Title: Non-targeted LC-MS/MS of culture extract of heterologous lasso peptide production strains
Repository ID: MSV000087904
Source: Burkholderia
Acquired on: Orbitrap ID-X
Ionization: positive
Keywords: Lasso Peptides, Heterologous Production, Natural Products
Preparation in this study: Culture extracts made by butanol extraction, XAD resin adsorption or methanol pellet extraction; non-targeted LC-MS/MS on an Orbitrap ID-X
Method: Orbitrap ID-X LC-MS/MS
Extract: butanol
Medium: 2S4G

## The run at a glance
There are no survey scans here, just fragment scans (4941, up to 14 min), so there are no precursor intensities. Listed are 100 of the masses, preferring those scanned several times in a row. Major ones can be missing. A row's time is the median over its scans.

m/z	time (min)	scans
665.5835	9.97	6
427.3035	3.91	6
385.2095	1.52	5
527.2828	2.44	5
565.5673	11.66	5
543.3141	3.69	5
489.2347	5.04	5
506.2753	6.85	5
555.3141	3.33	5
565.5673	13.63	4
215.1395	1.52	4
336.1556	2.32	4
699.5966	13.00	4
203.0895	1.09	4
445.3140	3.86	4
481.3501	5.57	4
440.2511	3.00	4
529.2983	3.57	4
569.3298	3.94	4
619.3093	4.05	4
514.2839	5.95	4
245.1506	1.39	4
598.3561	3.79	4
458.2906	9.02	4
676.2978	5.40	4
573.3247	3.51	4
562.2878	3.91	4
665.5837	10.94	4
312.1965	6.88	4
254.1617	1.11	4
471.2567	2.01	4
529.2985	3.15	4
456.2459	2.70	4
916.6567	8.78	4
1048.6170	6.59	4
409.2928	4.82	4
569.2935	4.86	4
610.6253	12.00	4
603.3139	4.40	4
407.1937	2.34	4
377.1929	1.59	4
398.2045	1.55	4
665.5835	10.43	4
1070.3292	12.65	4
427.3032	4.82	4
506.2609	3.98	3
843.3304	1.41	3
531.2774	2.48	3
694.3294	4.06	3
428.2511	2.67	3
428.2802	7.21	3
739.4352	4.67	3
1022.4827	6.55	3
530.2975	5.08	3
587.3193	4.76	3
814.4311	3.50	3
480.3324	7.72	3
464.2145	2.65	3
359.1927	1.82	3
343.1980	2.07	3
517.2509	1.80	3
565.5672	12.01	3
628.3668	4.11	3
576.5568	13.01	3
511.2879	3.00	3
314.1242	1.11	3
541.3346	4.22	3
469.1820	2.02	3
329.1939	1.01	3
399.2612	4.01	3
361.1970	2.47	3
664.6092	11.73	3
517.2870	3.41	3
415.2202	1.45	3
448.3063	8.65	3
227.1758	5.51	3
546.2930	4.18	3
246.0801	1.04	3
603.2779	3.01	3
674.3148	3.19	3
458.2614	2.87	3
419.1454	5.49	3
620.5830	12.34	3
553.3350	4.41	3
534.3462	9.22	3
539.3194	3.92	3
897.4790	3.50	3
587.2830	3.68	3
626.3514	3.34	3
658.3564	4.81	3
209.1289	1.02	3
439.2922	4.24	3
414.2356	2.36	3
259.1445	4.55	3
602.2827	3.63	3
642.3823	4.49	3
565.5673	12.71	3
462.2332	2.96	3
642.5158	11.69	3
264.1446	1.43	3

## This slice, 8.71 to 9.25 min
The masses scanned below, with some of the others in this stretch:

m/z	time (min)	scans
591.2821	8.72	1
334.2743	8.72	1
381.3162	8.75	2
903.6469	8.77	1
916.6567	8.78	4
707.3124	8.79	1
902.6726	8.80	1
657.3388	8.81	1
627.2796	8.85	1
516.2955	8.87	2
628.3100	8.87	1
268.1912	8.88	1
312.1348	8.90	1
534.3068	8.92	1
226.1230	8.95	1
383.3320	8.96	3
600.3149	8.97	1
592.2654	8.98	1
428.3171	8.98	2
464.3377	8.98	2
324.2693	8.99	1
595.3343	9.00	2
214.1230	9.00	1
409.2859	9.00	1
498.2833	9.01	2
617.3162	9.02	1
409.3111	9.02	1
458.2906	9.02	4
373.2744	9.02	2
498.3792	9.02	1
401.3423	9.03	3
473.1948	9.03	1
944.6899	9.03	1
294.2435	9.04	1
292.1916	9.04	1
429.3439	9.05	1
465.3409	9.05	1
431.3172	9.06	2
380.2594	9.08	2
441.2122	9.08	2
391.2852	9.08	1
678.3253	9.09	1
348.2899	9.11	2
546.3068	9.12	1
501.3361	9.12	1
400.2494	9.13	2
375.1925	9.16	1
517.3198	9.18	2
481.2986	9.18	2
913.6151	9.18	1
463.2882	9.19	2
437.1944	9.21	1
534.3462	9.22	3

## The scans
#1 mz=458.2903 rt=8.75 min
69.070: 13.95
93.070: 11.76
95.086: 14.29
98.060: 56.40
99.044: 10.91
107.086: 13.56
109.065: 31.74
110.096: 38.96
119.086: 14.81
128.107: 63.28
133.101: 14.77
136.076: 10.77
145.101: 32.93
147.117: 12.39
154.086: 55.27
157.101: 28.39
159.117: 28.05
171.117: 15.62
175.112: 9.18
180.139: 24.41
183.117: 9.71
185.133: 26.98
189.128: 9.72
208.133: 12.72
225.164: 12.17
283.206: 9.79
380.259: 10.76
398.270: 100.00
The ion is C27H40NO5+. (p = 1.00).
Peaks:
- 398.270 C25H36NO3+ (loss of C2H4O2)
- 380.259 C25H34NO2+ (loss of C2H6O3)
- 283.206 C20H27O+ (loss of C7H13NO4)
- 225.164 C17H21+
- 208.133 C12H18NO2+
- 189.128 C13H17O+
- 185.133 C14H17+
- 183.117 C14H15+
- 180.139 C11H18NO+
- 175.112 C12H15O+
- 171.117 C13H15+
- 159.117 C12H15+
- 157.101 C12H13+
- 154.086 C8H12NO2+
- 147.117 C11H15+
- 145.101 C11H13+
- 136.076 C8H10NO+
- 133.101 C10H13+
- 128.107 C7H14NO+
- 119.086 C9H11+
- 110.096 C7H12N+
- 109.065 C7H9O+
- 107.086 C8H11+
- 99.044 C5H7O2+
- 98.060 C5H8NO+
- 95.086 C7H11+
- 93.070 C7H9+
- 69.070 C5H9+

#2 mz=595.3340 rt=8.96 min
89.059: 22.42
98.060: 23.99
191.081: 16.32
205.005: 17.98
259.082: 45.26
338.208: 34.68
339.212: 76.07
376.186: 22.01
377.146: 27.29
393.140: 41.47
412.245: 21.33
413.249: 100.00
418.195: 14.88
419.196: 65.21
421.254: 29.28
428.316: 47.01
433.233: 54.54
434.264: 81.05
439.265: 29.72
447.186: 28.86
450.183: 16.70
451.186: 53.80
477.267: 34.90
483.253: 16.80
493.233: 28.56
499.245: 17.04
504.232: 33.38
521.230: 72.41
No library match. Formula candidates: C29H47N4O9+ 0.11. Low-mass fragments fit 89.059 C4H9O2+. Possible markers: 89.059 (polyethylene glycol unit).

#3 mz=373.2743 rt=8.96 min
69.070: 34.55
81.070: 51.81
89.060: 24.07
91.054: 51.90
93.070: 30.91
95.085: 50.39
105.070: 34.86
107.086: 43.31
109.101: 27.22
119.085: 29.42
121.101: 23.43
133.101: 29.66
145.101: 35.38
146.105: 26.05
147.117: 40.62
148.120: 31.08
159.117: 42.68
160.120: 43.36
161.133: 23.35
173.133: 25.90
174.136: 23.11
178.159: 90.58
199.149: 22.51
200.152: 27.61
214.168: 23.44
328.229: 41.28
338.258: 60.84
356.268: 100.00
Ion formula probably C24H37O3+. (p = 0.53).
Peaks:
- 199.149 C15H19+ (loss of C9H18O3)
- 173.133 C13H17+
- 161.133 C12H17+
- 159.117 C12H15+
- 147.117 C11H15+
- 145.101 C11H13+
- 133.101 C10H13+
- 121.101 C9H13+
- 119.085 C9H11+
- 109.101 C8H13+
- 107.086 C8H11+
- 105.070 C8H9+
- 95.085 C7H11+
- 93.070 C7H9+
- 91.054 C7H7+
- 81.070 C6H9+
- 69.070 C5H9+

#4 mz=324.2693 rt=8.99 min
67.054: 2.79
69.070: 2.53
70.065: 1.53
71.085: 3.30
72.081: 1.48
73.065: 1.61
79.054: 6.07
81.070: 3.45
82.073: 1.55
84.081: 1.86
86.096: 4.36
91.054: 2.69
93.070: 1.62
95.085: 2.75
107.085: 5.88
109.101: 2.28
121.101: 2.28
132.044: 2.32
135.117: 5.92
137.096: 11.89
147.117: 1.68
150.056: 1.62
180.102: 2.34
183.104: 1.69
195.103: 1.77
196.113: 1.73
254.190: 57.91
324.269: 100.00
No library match. Formula candidates: C23H34N+ 0.80. Under C23H34N+: assigned ions: 254.190 C18H24N+, 135.117 C10H15+, 107.085 C8H11+, 95.085 C7H11+, 91.054 C7H7+, 86.096 C5H12N+, 81.070 C6H9+, 79.054 C6H7+, 71.085 C5H11+, 69.070 C5H9+, 67.054 C5H7+.

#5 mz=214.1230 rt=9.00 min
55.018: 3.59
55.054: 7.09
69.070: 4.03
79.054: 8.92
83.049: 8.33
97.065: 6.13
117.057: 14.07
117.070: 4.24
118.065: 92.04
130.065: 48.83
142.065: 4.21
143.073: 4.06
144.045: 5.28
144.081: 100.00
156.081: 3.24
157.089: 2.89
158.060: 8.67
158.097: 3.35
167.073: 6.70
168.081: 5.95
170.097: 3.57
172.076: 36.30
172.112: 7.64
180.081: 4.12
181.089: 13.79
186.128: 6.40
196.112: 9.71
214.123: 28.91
The ion is C14H16NO+. (p = 1.00).
Peaks:
- 214.123 C14H16NO+ precursor
- 196.112 C14H14N+ (loss of H2O)
- 186.128 C13H16N+ (loss of CO)
- 181.089 C13H11N+•
- 180.081 C13H10N+
- 172.112 C12H14N+ (loss of C2H2O)
- 172.076 C11H10NO+ (loss of C3H6)
- 168.081 C12H10N+ (loss of C2H6O)
- 158.060 C10H8NO+ (loss of C4H8)
- 144.081 C10H10N+ (loss of C4H6O)
- 144.045 C9H6NO+ (loss of C5H10)
- 142.065 C10H8N+ (loss of C4H8O)
- 130.065 C9H8N+ (loss of C5H8O)
- 118.065 C8H8N+ (loss of C6H8O)
- 117.070 C9H9+ (loss of C5H7NO)
- 117.057 C8H7N+•
- 97.065 C6H9O+ (loss of C8H7N)
- 83.049 C5H7O+ (loss of C9H9N)
- 79.054 C6H7+ (loss of C8H9NO)
- 69.070 C5H9+ (loss of C9H7NO)
- 55.054 C4H7+ (loss of C10H9NO)

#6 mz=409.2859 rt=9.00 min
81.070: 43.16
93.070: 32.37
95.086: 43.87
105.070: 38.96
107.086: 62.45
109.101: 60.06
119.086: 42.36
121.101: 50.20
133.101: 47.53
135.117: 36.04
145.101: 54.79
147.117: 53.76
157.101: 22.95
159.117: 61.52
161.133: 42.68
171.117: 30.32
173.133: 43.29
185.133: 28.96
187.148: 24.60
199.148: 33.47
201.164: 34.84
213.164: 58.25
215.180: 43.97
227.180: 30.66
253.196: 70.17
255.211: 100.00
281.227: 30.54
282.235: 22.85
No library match. Formula candidates: C26H37N2O2+ 0.64. Top candidate: [M+H]+ of C26H36N2O2. Under C26H37N2O2+: fragment formulas: 281.227 C21H29+, 255.211 C19H27+, 253.196 C19H25+, 227.180 C17H23+, 215.180 C16H23+, 213.164 C16H21+, 201.164 C15H21+, 199.148 C15H19+, 187.148 C14H19+, 185.133 C14H17+, 173.133 C13H17+, 171.117 C13H15+, 161.133 C12H17+, 159.117 C12H15+, 157.101 C12H13+, 147.117 C11H15+, 145.101 C11H13+, 135.117 C10H15+, 133.101 C10H13+, 121.101 C9H13+, 119.086 C9H11+, 109.101 C8H13+, 107.086 C8H11+, 105.070 C8H9+, 95.086 C7H11+, 93.070 C7H9+, 81.070 C6H9+.

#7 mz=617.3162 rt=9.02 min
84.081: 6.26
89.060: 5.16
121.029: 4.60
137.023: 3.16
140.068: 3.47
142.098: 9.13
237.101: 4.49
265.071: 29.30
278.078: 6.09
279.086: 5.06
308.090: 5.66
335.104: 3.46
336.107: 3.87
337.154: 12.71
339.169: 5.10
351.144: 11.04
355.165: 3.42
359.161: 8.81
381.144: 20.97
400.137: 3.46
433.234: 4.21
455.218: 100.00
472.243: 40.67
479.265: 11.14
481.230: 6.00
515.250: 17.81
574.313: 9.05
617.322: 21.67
Ion formula probably C26H45N6O11+. The call may need more than this one scan. (p = 0.56).
Peaks:
- 617.322 C26H45N6O11+ precursor
- 481.230 C22H33N4O8+ (loss of C4H12N2O3)
- 472.243 C25H34N3O6+
- 433.234 C23H33N2O6+ (loss of C3H12N4O5)
- 351.144 C18H23O7+
- 337.154 C20H21N2O3+
- 279.086 C14H15O6+
- 278.078 C12H12N3O5+
- 265.071 C13H13O6+
- 142.098 C6H12N3O+
- 121.029 C7H5O2+
- 89.060 C4H9O2+
- 84.081 C5H10N+

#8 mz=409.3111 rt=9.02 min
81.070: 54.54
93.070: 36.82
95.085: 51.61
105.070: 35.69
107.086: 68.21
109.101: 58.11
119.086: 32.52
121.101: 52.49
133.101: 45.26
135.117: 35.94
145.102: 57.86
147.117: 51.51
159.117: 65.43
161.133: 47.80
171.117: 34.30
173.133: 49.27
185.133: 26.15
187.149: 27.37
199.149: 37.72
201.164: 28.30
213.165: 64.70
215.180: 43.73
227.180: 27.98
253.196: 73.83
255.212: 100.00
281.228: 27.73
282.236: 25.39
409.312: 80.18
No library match. Formula: undetermined. Low-mass fragments fit 173.133 C13H17+, 171.117 C13H15+, 161.133 C12H17+, 159.117 C12H15+, 147.117 C11H15+, 145.102 C11H13+, 135.117 C10H15+, 133.101 C10H13+, 121.101 C9H13+, 119.086 C9H11+, 109.101 C8H13+, 107.086 C8H11+, 105.070 C8H9+, 95.085 C7H11+, 93.070 C7H9+, 81.070 C6H9+.

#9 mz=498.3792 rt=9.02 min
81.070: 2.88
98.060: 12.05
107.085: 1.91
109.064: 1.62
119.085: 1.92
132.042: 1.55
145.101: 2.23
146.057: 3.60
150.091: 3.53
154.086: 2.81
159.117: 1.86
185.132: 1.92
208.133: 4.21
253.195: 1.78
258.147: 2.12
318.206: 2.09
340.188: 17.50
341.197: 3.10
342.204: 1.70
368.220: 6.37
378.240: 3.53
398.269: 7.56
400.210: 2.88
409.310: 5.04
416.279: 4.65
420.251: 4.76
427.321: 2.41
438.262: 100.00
The ion is C28H52NO6+. A better scan would help confirm this. Much of the strong signal is not assigned to this ion.

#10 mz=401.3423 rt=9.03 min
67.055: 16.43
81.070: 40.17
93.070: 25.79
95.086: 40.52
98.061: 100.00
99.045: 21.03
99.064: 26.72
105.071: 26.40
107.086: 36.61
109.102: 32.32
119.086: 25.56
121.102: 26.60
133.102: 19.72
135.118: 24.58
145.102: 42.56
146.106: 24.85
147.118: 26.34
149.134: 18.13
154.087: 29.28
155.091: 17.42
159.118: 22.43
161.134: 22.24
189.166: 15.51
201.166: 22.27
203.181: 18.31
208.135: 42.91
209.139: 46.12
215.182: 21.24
The ion is C27H45O2+.

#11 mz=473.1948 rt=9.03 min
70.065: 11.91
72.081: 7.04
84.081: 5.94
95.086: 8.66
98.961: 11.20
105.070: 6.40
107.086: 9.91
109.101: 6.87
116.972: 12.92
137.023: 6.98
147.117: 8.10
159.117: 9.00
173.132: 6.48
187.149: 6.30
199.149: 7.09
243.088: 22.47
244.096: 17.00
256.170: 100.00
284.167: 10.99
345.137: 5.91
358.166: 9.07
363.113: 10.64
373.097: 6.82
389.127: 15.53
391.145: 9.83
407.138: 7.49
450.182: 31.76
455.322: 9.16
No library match. Formula: undetermined. Low-mass fragments fit 173.132 C13H17+, 159.117 C12H15+, 147.117 C11H15+, 109.101 C8H13+, 107.086 C8H11+, 105.070 C8H9+, 95.086 C7H11+, 84.081 C5H10N+, 72.081 C4H10N+, 70.065 C4H8N+.

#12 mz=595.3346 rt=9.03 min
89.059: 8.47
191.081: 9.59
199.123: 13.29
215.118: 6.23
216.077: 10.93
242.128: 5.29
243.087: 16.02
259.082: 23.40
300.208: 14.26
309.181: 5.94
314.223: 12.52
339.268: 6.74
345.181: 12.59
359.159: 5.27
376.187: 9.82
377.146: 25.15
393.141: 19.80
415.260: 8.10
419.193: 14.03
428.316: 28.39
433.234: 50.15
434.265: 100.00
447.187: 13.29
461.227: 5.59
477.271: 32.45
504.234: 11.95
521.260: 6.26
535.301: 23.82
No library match. Formula candidates: C29H47N4O9+ 0.54. Top candidate: [M+H]+ of C29H46N4O9. Under C29H47N4O9+: fragment formulas: 535.301 C28H43N2O8+, 521.260 C25H37N4O8+, 477.271 C24H37N4O6+, 461.227 C24H33N2O7+, 434.265 C23H36N3O5+, 433.234 C23H33N2O6+, 428.316 C27H42NO3+, 419.193 C20H27N4O6+, 415.260 C24H35N2O4+, 393.141 C17H21N4O7+, 377.146 C17H21N4O6+, 376.187 C19H26N3O5+, 359.159 C19H23N2O5+, 345.181 C19H25N2O4+, 339.268 C24H35O+, 314.223 C19H28N3O+, 309.181 C16H25N2O4+, 300.208 C18H26N3O+, 242.128 C14H16N3O+, 216.077 C11H10N3O2+, 215.118 C13H15N2O+, 199.123 C13H15N2+, 191.081 C10H11N2O2+, 89.059 C4H9O2+.

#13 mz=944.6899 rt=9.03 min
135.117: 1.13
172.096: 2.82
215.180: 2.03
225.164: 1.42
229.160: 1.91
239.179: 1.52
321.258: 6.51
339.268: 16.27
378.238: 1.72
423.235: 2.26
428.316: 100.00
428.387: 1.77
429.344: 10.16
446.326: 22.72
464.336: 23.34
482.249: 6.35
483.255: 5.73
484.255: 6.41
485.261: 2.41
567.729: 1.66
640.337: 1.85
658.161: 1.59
Ion formula probably C54H94N3O10+. Another ion of the same compound would help confirm this. (p = 0.73).
Peaks:
- 484.255 C24H38NO9+
- 483.255 C32H35O4+
- 464.336 C27H46NO5+
- 446.326 C27H44NO4+
- 428.316 C27H42NO3+
- 339.268 C24H35O+
- 321.258 C24H33+

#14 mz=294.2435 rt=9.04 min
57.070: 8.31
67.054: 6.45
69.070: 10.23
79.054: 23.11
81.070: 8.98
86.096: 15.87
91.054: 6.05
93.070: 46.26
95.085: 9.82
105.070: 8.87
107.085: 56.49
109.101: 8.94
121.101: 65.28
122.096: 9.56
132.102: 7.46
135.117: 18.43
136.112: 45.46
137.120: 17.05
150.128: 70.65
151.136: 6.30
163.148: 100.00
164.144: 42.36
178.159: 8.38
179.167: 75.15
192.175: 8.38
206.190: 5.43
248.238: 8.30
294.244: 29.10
C18H32NO2+; most likely C18H31NO2 as [M+H]+. No structure assigned. (p = 0.82).
Peaks:
- 294.244 C18H32NO2+ precursor
- 248.238 C17H30N+ (loss of CH2O2)
- 206.190 C14H24N+ (loss of C4H8O2)
- 192.175 C13H22N+ (loss of C5H10O2)
- 178.159 C12H20N+ (loss of C6H12O2)
- 164.144 C11H18N+ (loss of C7H14O2)
- 163.148 C12H19+ (loss of C6H13NO2)
- 150.128 C10H16N+ (loss of C8H16O2)
- 136.112 C9H14N+ (loss of C9H18O2)
- 135.117 C10H15+ (loss of C8H17NO2)
- 132.102 C6H14NO2+ (loss of C12H18)
- 122.096 C8H12N+ (loss of C10H20O2)
- 121.101 C9H13+ (loss of C9H19NO2)
- 109.101 C8H13+ (loss of C10H19NO2)
- 107.085 C8H11+ (loss of C10H21NO2)
- 105.070 C8H9+ (loss of C10H23NO2)
- 95.085 C7H11+ (loss of C11H21NO2)
- 93.070 C7H9+
- 91.054 C7H7+
- 86.096 C5H12N+
- 81.070 C6H9+
- 79.054 C6H7+
- 69.070 C5H9+
- 67.054 C5H7+
- 57.070 C4H9+

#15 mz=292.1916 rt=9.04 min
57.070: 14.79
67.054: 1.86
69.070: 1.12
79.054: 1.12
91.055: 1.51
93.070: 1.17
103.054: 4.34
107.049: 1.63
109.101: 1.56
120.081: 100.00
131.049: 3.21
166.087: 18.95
Phe-C8:0, C17H25NO3, [M+H]+, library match (level 2). SMILES CCCCCCCC(=O)NC(Cc1ccccc1)C(=O)O.
Peaks:
- 166.087 C9H12NO2+ (loss of C8H14O)
- 131.049 C9H7O+ (loss of C8H19NO2)
- 120.081 C8H10N+ phenylalanine immonium
- 109.101 C8H13+ (loss of C9H13NO3)
- 107.049 C7H7O+ (loss of C10H19NO2)
- 103.054 C8H7+ (loss of C9H19NO3)
- 67.054 C5H7+
- 57.070 C4H9+

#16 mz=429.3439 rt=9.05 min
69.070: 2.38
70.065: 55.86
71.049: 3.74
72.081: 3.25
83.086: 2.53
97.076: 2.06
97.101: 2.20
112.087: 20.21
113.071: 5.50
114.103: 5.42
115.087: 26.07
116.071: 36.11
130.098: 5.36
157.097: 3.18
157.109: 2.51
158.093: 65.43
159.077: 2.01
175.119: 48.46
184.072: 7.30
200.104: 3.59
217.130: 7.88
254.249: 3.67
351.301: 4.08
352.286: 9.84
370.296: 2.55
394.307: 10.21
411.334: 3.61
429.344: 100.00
C22H45N4O4+; most likely C22H44N4O4 as [M+H]+. No structure assigned. (p = 1.00). Likely class: Carboxylic acids and derivatives.
Structure candidates for C22H44N4O4 [M+H]+, most likely first:
- 3-hydroxyhexadecanoyl arginine, CCCCCCCCCCCCCC(O)CC(=O)NC(CCCNC(=N)N)C(=O)O (in silico) (12%)
- other (88%)
Peaks:
- 429.344 C22H45N4O4+ precursor
- 411.334 C22H43N4O3+ (loss of H2O)
- 394.307 C22H40N3O3+ (loss of H2O + NH3)
- 352.286 C21H38NO3+ (loss of CH7N3O)
- 351.301 C21H39N2O2+ (loss of CH6N2O2)
- 254.249 C16H32NO+ (loss of C6H13N3O3)
- 217.130 C8H17N4O3+
- 200.104 C8H14N3O3+
- 175.119 C6H15N4O2+
- 158.093 C6H12N3O2+
- 157.097 C7H13N2O2+
- 130.098 C5H12N3O+
- 116.071 C5H10NO2+
- 115.087 C5H11N2O+
- 114.103 C5H12N3+
- 113.071 C5H9N2O+
- 112.087 C5H10N3+
- 72.081 C4H10N+
- 71.049 C4H7O+
- 70.065 C4H8N+

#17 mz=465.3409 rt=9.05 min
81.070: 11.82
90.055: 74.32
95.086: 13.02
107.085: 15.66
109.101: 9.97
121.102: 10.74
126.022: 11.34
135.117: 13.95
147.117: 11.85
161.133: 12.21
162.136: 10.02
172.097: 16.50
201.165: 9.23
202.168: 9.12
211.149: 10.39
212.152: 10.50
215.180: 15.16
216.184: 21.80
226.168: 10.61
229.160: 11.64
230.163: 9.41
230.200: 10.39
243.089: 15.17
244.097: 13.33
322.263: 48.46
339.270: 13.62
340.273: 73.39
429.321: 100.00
Ion formula probably C27H46NO5+. What was isolated is the M+1 isotope of that ion.

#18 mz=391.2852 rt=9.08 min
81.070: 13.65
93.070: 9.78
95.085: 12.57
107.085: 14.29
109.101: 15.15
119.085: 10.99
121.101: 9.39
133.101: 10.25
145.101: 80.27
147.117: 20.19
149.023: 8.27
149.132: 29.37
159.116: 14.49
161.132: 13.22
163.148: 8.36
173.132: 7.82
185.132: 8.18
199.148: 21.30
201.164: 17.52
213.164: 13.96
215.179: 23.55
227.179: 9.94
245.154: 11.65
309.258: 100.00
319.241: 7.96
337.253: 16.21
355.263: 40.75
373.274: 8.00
C24H38O4, seen as [M+H]+. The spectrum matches 12-Ketolithocholic acid, CC(CCC(=O)O)C1CCC2C3CCC4CC(O)CCC4(C)C3CC(=O)C12C (MSI level 2). Stereochemistry is not determined.
Peaks:
- 373.274 C24H37O3+ (loss of H2O)
- 355.263 C24H35O2+ (loss of 2 H2O)
- 337.253 C24H33O+ (loss of 3 H2O)
- 319.241 C24H31+
- 309.258 C23H33+
- 245.154 C16H21O2+ (loss of C8H18O2)
- 227.179 C17H23+ (loss of C7H16O4)
- 215.179 C16H23+ (loss of C8H16O4)
- 213.164 C16H21+ (loss of C8H18O4)
- 201.164 C15H21+ (loss of C9H18O4)
- 199.148 C15H19+ (loss of C9H20O4)
- 185.132 C14H17+
- 173.132 C13H17+
- 163.148 C12H19+
- 161.132 C12H17+
- 159.116 C12H15+
- 149.132 C11H17+
- 147.117 C11H15+
- 145.101 C11H13+
- 133.101 C10H13+
- 121.101 C9H13+
- 119.085 C9H11+
- 109.101 C8H13+
- 107.085 C8H11+
- 95.085 C7H11+
- 93.070 C7H9+
- 81.070 C6H9+

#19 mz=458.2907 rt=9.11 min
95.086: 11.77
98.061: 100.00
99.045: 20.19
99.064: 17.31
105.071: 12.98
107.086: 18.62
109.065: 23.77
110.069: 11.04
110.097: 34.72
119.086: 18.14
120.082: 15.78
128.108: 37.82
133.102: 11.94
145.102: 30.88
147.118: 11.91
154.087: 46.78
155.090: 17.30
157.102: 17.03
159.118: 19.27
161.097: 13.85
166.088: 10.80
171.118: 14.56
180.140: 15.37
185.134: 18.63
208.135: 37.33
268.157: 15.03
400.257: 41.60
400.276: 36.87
The ion is C27H40NO5+. A better scan would help confirm this. (p = 0.98).
Peaks:
- 157.102 C12H13+
- 154.087 C8H12NO2+
- 145.102 C11H13+
- 133.102 C10H13+
- 128.108 C7H14NO+
- 120.082 C8H10N+
- 119.086 C9H11+
- 110.097 C7H12N+
- 109.065 C7H9O+
- 107.086 C8H11+
- 105.071 C8H9+
- 99.045 C5H7O2+
- 98.061 C5H8NO+
- 95.086 C7H11+

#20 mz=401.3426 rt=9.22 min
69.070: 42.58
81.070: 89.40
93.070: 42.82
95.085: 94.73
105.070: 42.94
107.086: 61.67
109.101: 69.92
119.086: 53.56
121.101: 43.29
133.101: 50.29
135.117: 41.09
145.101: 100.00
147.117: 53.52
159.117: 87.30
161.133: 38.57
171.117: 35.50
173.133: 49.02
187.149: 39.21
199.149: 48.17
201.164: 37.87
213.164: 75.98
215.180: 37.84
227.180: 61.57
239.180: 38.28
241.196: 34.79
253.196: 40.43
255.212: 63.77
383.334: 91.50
Likely 5beta-cholestane-3alpha,7alpha,12alpha,26-tetrol, CC(CO)CCCC(C)C1CCC2C3C(O)CC4CC(O)CCC4(C)C3CC(O)C12C or a close isomer (C27H48O4, [M+H-2H2O]+). (p = 0.77).
Structure candidates for C27H48O4 [M+H-2H2O]+, most likely first:
- 5beta-cholestane-3alpha,7alpha,12alpha,26-tetrol, CC(CO)CCCC(C)C1CCC2C3C(O)CC4CC(O)CCC4(C)C3CC(O)C12C (24%)
- other (76%)
Peaks:
- 255.212 C19H27+ (loss of C8H18O2)
- 241.196 C18H25+ (loss of C9H20O2)
- 227.180 C17H23+ (loss of C10H22O2)
- 215.180 C16H23+ (loss of C11H22O2)
- 213.164 C16H21+ (loss of C11H24O2)
- 201.164 C15H21+
- 199.149 C15H19+
- 187.149 C14H19+
- 173.133 C13H17+
- 171.117 C13H15+
- 161.133 C12H17+
- 159.117 C12H15+
- 147.117 C11H15+
- 145.101 C11H13+
- 135.117 C10H15+
- 133.101 C10H13+
- 121.101 C9H13+
- 119.086 C9H11+
- 109.101 C8H13+
- 107.086 C8H11+
- 105.070 C8H9+
- 95.085 C7H11+
- 93.070 C7H9+
- 81.070 C6H9+
- 69.070 C5H9+

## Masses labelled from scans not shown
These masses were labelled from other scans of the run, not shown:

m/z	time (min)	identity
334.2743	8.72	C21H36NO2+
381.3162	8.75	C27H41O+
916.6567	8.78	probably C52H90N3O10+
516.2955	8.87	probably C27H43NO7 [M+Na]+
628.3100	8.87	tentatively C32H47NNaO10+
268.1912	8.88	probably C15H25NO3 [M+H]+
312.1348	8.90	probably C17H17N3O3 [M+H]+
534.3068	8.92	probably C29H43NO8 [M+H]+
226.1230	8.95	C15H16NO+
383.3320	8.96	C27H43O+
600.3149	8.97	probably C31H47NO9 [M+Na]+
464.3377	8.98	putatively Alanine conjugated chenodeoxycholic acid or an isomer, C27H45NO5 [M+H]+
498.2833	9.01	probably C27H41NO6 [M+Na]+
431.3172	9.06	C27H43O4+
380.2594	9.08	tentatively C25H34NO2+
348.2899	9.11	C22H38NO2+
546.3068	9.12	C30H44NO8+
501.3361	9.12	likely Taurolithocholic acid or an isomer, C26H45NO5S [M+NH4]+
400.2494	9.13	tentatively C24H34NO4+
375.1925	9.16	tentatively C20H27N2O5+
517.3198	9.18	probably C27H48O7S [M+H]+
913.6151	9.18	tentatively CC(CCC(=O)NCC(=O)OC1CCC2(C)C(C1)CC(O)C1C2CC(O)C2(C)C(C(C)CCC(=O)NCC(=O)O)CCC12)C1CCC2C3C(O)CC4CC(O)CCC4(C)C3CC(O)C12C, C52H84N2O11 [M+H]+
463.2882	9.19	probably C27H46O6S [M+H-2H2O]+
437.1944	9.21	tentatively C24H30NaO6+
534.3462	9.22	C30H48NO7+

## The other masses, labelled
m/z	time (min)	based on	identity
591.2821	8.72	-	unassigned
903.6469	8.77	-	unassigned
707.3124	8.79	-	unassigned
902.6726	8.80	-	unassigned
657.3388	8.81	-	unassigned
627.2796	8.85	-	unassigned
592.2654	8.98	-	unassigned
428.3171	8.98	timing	probably [M+H-2H2O]+ of the molecule that gives 464.3377 (putatively Alanine conjugated chenodeoxycholic acid or an isomer)
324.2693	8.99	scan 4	unassigned
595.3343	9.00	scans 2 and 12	unassigned
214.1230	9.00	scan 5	C14H16NO+
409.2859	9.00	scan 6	unassigned
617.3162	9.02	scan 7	tentatively C26H45N6O11+
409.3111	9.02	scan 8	unassigned
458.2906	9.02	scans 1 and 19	C27H40NO5+
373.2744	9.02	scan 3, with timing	probably [M+H-H2O]+ of the molecule that gives 391.2852 (putatively 12-Ketolithocholic acid)
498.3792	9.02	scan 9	probably C28H52NO6+ (the spectrum may be mixed)
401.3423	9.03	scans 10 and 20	likely 5beta-cholestane-3alpha,7alpha,12alpha,26-tetrol or an isomer, C27H48O4 [M+H-2H2O]+
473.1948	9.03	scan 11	unassigned
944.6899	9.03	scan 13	tentatively C54H94N3O10+
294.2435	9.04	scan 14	probably C18H31NO2 [M+H]+
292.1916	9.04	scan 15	putatively Phe-C8:0, C17H25NO3 [M+H]+
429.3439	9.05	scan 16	probably C22H44N4O4 [M+H]+
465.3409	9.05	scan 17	perhaps an isotope peak of C27H46NO5+
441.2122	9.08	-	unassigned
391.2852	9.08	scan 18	putatively 12-Ketolithocholic acid, C24H38O4 [M+H]+
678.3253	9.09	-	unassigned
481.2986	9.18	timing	probably [M+H-2H2O]+ of the molecule that gives 517.3198 (C27H48O7S)

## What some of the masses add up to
- At 8.98 min, 2 masses probably come from one molecule, putatively Alanine conjugated chenodeoxycholic acid or an isomer (C27H45NO5): 464.3377 [M+H]+ and 428.3171 [M+H-2H2O]+.
- At 9.08 min, 2 masses probably come from one molecule, putatively 12-Ketolithocholic acid (C24H38O4): 391.2852 [M+H]+ and 373.2744 [M+H-H2O]+.
- At 9.18 min, 2 masses probably come from one molecule, C27H48O7S: 517.3198 [M+H]+ and 481.2986 [M+H-2H2O]+.